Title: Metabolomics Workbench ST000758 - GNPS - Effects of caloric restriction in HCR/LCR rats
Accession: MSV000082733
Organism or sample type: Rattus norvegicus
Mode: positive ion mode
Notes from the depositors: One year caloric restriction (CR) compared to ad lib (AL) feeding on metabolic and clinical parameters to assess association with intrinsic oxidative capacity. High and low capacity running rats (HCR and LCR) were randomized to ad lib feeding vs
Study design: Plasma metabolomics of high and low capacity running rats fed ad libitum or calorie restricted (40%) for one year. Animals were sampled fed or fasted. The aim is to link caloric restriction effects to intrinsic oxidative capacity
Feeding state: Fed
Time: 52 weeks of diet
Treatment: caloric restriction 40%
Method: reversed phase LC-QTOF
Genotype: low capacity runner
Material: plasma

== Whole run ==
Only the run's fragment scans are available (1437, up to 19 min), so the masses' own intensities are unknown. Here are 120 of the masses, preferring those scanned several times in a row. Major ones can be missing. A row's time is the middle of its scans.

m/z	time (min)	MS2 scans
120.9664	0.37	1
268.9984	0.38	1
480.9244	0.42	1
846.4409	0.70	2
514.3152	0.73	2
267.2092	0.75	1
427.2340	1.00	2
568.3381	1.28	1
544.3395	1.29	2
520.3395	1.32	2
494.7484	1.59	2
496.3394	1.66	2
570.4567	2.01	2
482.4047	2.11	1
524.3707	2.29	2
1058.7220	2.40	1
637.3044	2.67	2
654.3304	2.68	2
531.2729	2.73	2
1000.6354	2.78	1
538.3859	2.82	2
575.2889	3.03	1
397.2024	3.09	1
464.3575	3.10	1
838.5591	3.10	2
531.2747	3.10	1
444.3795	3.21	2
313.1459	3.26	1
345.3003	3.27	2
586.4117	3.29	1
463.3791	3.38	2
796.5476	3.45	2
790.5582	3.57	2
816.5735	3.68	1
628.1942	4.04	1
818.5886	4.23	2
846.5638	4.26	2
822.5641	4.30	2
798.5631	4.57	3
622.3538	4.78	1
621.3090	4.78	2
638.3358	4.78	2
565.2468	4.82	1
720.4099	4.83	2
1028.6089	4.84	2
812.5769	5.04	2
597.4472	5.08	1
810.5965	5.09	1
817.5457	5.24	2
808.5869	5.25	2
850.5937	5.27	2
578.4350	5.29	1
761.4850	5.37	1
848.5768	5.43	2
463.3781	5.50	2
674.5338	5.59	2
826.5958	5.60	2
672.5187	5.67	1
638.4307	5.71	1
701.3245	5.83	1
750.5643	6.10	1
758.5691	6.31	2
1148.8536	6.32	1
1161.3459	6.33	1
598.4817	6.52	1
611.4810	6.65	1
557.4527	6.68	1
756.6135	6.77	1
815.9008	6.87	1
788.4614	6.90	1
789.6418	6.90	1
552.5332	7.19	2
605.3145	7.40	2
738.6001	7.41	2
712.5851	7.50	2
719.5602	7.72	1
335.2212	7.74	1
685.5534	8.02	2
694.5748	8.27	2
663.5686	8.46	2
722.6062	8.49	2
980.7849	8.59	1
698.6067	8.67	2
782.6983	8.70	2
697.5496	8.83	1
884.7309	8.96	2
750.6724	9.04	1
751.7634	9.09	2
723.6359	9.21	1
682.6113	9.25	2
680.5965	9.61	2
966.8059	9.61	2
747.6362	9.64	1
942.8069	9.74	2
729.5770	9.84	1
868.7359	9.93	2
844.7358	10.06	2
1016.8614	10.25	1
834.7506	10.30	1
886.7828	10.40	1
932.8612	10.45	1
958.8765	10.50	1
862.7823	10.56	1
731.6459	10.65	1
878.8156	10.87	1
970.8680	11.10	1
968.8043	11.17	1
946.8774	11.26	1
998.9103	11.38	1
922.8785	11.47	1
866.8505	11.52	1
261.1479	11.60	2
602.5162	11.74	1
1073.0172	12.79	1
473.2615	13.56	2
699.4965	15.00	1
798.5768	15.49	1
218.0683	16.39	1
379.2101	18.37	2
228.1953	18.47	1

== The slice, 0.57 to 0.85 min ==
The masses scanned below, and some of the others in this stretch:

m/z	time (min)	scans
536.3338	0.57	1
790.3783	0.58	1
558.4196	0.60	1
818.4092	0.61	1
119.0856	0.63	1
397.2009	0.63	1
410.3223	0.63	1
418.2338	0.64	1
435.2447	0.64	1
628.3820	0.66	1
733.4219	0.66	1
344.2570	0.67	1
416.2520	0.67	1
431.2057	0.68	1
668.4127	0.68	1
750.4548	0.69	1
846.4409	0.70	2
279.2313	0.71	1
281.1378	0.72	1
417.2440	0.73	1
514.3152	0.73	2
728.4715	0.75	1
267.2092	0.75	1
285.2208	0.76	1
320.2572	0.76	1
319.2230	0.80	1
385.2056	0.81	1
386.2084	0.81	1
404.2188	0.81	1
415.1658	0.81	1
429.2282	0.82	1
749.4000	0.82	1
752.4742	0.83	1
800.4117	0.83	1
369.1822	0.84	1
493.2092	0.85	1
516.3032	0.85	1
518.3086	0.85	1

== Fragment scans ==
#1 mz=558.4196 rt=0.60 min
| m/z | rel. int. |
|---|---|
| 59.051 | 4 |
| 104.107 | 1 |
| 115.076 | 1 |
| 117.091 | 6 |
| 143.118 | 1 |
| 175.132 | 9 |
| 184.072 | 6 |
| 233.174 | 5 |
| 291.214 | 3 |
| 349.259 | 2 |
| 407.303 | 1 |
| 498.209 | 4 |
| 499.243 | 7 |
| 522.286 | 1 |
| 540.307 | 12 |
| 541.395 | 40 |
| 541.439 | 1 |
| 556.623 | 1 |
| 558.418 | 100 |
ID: [M+NH4]+ of C27H56O10; best candidate, uncertain: PPG (9), CC(O)COC(C)COC(C)COC(C)COC(C)COC(C)COC(C)COC(C)COC(C)CO.
Peak formulas, by exact mass:
- 558.418 C27H60NO10+ (precursor)
- 541.395 C27H57O10+ loss of NH3
- 233.174 C12H25O4+
- 175.132 C9H19O3+
- 117.091 C6H13O2+
Candidates for C27H56O10 [M+NH4]+, with the chance of each:
- PPG (9), CC(O)COC(C)COC(C)COC(C)COC(C)COC(C)COC(C)COC(C)COC(C)CO 0.68
- something else 0.32

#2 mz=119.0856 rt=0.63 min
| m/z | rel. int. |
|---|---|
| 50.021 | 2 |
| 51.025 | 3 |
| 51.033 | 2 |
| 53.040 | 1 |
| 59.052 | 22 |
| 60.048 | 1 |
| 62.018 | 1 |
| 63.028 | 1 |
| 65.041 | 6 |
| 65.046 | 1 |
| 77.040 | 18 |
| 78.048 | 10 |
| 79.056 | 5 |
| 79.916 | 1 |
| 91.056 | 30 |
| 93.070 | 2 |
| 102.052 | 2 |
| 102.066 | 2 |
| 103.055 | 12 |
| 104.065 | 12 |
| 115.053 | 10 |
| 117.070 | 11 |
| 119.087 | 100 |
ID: Ion formula probably C9H11+. May be an in-source fragment.

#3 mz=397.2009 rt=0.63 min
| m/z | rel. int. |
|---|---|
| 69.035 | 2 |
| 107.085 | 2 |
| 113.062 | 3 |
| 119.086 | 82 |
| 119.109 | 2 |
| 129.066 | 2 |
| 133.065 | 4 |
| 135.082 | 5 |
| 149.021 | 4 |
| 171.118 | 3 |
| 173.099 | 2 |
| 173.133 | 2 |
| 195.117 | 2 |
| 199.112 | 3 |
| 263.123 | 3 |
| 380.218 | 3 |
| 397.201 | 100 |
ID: Ion formula probably C24H29O5+.
Peak formulas, by exact mass:
- 397.201 C24H29O5+ (precursor)
- 133.065 C9H9O+
- 119.086 C9H11+
Candidates for C24H30O6 [M+H-H2O]+, with the chance of each:
- Dimethyldibenzylidene sorbitol, Cc1ccc(C2OC3COC(c4ccc(C)c(C)c4)OC3C(C(O)CO)O2)cc1C 0.18
- Cc1cc(C)cc(C2OC3COC(c4cc(C)cc(C)c4)OC3C(C(O)CO)O2)c1 0.03
- something else 0.79

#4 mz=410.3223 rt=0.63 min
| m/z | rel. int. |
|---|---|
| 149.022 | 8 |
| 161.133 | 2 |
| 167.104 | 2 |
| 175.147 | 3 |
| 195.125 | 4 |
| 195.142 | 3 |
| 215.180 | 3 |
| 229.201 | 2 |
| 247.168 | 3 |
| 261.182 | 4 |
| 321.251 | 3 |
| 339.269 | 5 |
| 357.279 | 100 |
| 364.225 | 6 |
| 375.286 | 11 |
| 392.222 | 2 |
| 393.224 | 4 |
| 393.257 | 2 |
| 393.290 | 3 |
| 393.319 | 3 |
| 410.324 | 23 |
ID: Tentatively Deoxycholic acid, CC(CCC(=O)O)C1CCC2C3CCC4CC(O)CCC4(C)C3CC(O)C12C or a related isomer (C24H40O4, [M+NH4]+). This scan alone may not settle the call.
Peak formulas, by exact mass:
- 410.324 C24H44NO4+ (precursor)
- 357.279 C24H37O2+ loss of 2 H2O + NH3
- 339.269 C24H35O+
- 149.022 C8H5O3+
Candidates for C24H40O4 [M+NH4]+, with the chance of each:
- Deoxycholic acid, CC(CCC(=O)O)C1CCC2C3CCC4CC(O)CCC4(C)C3CC(O)C12C 0.30
- ChenoDeoxyCholic acid, CC(CCC(=O)O)C1CCC2C3C(O)CC4CC(O)CCC4(C)C3CCC12C 0.06
- Hyodeoxycholic acid, CC(CCC(=O)O)C1CCC2C3CC(O)C4CC(O)CCC4(C)C3CCC12C 0.06
- CC(CCC(=O)O)C1CCC2C3CCC4CC(O)CCC4(C)C3C(O)CC12C 0.04
- 1beta,3alpha-Dihydroxy-5beta-cholan-24-oic Acid, CC(CCC(=O)O)C1CCC2C3CCC4CC(O)CC(O)C4(C)C3CCC12C 0.03
- something else 0.51

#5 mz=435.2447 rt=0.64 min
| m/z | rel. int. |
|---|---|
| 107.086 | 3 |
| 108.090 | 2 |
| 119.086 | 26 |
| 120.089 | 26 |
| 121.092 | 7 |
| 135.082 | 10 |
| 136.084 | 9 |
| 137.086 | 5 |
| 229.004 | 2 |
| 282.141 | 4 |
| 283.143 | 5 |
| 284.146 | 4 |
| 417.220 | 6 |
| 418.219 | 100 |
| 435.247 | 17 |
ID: Losses from the precursor: NH3 to 418.219. Low-mass fragments fit 135.082 C9H11O+, 119.086 C9H11+. Ranked ion formulas (unconfirmed): C18H35N4O8+, score 0.38. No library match.

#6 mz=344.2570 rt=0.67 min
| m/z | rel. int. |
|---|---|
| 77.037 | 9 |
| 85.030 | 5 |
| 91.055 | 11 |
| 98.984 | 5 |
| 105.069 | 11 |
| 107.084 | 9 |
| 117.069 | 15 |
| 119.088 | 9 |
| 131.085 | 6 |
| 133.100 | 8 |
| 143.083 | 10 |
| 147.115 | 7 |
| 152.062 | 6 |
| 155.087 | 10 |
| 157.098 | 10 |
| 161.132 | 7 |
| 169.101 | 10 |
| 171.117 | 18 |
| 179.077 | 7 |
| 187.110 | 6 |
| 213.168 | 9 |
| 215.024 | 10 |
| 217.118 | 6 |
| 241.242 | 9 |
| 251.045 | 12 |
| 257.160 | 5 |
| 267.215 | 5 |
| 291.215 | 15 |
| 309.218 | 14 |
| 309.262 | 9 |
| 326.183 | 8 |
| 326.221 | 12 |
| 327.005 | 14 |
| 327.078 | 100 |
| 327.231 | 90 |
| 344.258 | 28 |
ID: Ion formula probably C22H34NO2+.

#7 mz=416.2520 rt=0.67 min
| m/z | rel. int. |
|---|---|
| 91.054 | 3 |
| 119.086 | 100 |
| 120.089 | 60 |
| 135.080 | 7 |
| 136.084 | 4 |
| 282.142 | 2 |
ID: Ion formula probably C23H34N3O4+. The call may need more than this one scan.
Peak formulas, by exact mass:
- 135.080 C9H11O+
- 119.086 C9H11+

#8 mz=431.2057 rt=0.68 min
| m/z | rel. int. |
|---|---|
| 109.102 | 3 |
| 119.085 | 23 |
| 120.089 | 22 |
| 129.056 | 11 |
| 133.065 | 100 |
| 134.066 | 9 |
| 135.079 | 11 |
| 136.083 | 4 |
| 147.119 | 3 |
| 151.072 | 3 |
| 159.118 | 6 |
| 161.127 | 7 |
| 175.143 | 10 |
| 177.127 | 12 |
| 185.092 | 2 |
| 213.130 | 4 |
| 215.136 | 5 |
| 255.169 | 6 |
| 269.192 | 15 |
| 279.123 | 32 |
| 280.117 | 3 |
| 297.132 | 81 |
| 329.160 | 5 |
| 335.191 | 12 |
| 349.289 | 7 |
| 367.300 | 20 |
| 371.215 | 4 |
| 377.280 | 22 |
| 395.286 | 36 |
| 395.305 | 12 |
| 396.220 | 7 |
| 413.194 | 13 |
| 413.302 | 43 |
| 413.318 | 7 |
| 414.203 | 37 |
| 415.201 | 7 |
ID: C24H31O7+; most likely C24H30O7 as [M+H]+. No structure assigned. This scan alone may not settle the call.
Peak formulas, by exact mass:
- 414.203 C24H30O6+•
- 413.194 C24H29O6+ loss of H2O
- 329.160 C16H25O7+
- 297.132 C15H21O6+
- 279.123 C15H19O5+
- 269.192 C19H25O+
- 177.127 C12H17O+
- 133.065 C9H9O+
- 129.056 C6H9O3+
- 119.085 C9H11+

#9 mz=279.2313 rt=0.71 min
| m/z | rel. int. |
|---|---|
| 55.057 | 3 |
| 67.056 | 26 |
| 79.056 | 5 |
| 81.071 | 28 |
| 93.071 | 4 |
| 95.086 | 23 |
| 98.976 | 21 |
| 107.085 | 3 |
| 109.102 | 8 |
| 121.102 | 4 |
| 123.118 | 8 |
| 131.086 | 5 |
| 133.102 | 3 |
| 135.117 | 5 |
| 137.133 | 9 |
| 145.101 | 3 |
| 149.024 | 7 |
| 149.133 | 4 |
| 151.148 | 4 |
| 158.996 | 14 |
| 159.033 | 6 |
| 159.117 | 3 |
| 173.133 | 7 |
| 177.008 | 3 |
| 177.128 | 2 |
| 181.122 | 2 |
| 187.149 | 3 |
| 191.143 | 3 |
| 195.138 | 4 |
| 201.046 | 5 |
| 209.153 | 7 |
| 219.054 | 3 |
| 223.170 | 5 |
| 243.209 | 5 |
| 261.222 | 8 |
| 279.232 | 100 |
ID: Composition C18H31O2+; not identified further.

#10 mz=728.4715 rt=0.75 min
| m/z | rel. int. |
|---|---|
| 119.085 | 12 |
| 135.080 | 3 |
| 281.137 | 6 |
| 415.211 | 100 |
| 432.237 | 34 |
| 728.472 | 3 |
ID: Low-mass fragments fit 119.085 C9H11+. Ranked ion formulas (unconfirmed): C42H66NO9+, score 0.13. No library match.

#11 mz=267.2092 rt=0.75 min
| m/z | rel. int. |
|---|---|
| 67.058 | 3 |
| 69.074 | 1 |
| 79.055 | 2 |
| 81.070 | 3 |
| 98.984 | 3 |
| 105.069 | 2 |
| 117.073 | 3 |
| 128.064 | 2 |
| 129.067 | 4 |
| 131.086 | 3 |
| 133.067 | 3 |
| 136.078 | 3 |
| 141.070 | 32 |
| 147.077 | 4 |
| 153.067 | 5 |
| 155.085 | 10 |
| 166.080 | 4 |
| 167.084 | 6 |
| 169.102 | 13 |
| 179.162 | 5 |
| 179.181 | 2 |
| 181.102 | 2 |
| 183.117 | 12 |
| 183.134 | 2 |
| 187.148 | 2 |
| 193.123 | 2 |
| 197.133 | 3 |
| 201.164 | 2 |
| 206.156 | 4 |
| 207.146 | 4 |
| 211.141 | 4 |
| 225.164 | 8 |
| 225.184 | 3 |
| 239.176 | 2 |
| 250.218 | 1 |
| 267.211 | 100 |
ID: Ion formula probably C20H27+. This scan alone may not settle the call.
Peak formulas, by exact mass:
- 267.211 C20H27+ (precursor)
- 225.164 C17H21+ loss of C3H6
- 201.164 C15H21+ loss of C5H6
- 197.133 C15H17+ loss of C5H10
- 187.148 C14H19+ loss of C6H8
- 183.117 C14H15+ loss of C6H12
- 181.102 C14H13+ loss of C6H14
- 169.102 C13H13+ loss of C7H14
- 155.085 C12H11+
- 141.070 C11H9+
- 131.086 C10H11+
- 105.069 C8H9+
- 81.070 C6H9+
- 79.055 C6H7+

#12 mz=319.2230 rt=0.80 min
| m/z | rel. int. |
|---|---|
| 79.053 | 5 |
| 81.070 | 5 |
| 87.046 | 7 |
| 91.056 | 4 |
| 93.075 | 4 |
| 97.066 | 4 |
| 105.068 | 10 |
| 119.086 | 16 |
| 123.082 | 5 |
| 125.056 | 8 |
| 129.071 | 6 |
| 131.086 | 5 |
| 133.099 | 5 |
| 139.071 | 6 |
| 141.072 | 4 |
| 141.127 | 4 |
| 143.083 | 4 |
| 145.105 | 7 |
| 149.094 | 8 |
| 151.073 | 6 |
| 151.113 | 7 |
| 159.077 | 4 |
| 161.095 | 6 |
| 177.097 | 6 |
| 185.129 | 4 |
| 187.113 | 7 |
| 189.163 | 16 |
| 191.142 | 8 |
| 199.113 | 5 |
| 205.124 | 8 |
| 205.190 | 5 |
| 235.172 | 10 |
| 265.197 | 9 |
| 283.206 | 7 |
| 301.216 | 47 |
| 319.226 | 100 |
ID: Ion formula probably C18H32NaO3+. This ion alone may not settle the call.

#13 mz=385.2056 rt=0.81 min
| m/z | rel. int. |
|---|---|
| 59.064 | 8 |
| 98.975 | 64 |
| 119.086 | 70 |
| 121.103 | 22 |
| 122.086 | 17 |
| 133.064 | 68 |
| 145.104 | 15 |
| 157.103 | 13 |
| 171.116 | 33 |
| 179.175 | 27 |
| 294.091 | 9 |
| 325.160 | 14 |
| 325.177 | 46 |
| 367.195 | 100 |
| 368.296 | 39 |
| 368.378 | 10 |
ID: Losses from the precursor: H2O to 367.195. Low-mass fragments fit 119.086 C9H11+. No formula scored well. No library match.

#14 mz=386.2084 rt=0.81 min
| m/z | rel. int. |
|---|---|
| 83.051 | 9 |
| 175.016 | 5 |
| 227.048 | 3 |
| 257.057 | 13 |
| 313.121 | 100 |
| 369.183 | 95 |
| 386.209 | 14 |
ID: Ion formula probably C19H33NO5P+.
Peak formulas, by exact mass:
- 386.209 C19H33NO5P+ (precursor)
- 369.183 C19H30O5P+ loss of NH3
- 313.121 C15H22O5P+ loss of C4H11N
- 257.057 C11H14O5P+
- 175.016 C6H8O4P+

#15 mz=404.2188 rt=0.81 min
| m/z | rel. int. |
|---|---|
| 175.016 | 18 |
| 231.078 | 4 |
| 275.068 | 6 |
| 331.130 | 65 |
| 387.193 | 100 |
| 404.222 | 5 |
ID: Reads as metal adduct ion.

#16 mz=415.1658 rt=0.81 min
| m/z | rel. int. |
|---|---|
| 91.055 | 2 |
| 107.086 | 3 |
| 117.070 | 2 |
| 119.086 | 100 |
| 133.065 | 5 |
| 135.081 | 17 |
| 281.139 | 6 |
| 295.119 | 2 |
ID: Low-mass fragments fit 135.081 C9H11O+, 119.086 C9H11+. Ranked ion formulas (unconfirmed): C25H23N2O4+, score 0.10. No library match.

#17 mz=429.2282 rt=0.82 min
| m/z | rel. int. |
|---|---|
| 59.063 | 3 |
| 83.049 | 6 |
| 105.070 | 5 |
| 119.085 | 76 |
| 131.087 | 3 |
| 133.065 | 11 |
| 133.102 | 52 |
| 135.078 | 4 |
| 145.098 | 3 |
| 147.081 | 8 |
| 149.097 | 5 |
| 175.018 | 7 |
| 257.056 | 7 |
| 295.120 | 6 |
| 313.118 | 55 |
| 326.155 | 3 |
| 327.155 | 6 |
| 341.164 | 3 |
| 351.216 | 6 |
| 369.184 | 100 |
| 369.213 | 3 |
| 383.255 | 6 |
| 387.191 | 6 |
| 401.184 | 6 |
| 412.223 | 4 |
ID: Low-mass fragments fit 133.102 C10H13+, 119.085 C9H11+. No formula scored well. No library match.

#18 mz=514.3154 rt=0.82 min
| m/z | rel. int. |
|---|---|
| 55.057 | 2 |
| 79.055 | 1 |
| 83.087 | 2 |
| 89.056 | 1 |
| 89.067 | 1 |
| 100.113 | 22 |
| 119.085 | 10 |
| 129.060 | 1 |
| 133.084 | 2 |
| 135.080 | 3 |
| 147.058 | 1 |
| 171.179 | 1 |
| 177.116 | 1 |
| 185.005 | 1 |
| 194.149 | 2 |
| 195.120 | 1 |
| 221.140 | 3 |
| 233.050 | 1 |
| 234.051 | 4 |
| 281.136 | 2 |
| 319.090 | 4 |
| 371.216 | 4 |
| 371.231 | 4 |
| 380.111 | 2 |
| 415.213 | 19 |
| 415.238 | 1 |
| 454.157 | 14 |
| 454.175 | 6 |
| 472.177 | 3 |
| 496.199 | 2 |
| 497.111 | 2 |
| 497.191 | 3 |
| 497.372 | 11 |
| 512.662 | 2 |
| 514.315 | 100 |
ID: Low-mass fragments fit 119.085 C9H11+, 100.113 C6H14N+. No formula scored well. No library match.

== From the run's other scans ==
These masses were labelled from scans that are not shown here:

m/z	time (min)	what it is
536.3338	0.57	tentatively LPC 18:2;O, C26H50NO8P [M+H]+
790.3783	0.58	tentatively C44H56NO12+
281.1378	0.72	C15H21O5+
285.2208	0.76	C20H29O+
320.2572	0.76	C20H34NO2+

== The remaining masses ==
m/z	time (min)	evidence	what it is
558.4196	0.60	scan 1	tentatively PPG (9), C27H56O10 [M+NH4]+, usually a lab contaminant
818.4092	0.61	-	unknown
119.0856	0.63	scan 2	tentatively C9H11+
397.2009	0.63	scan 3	tentatively C24H29O5+
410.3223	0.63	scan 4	tentatively Deoxycholic acid or an isomer, C24H40O4 [M+NH4]+
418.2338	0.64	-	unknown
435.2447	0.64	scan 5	unknown
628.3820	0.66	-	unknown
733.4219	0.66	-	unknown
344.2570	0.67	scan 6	tentatively C22H34NO2+
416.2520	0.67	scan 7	tentatively C23H34N3O4+
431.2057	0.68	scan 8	probably C24H30O7 [M+H]+
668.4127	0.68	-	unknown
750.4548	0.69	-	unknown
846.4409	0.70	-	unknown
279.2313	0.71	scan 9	probably C18H31O2+
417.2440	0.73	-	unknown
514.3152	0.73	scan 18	unknown
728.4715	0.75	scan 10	unknown
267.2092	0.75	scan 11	tentatively C20H27+
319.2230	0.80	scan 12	tentatively C18H32NaO3+
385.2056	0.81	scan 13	unknown
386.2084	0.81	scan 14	tentatively C19H33NO5P+
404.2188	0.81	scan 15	probably a metal adduct ion
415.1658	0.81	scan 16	unknown
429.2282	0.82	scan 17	unknown
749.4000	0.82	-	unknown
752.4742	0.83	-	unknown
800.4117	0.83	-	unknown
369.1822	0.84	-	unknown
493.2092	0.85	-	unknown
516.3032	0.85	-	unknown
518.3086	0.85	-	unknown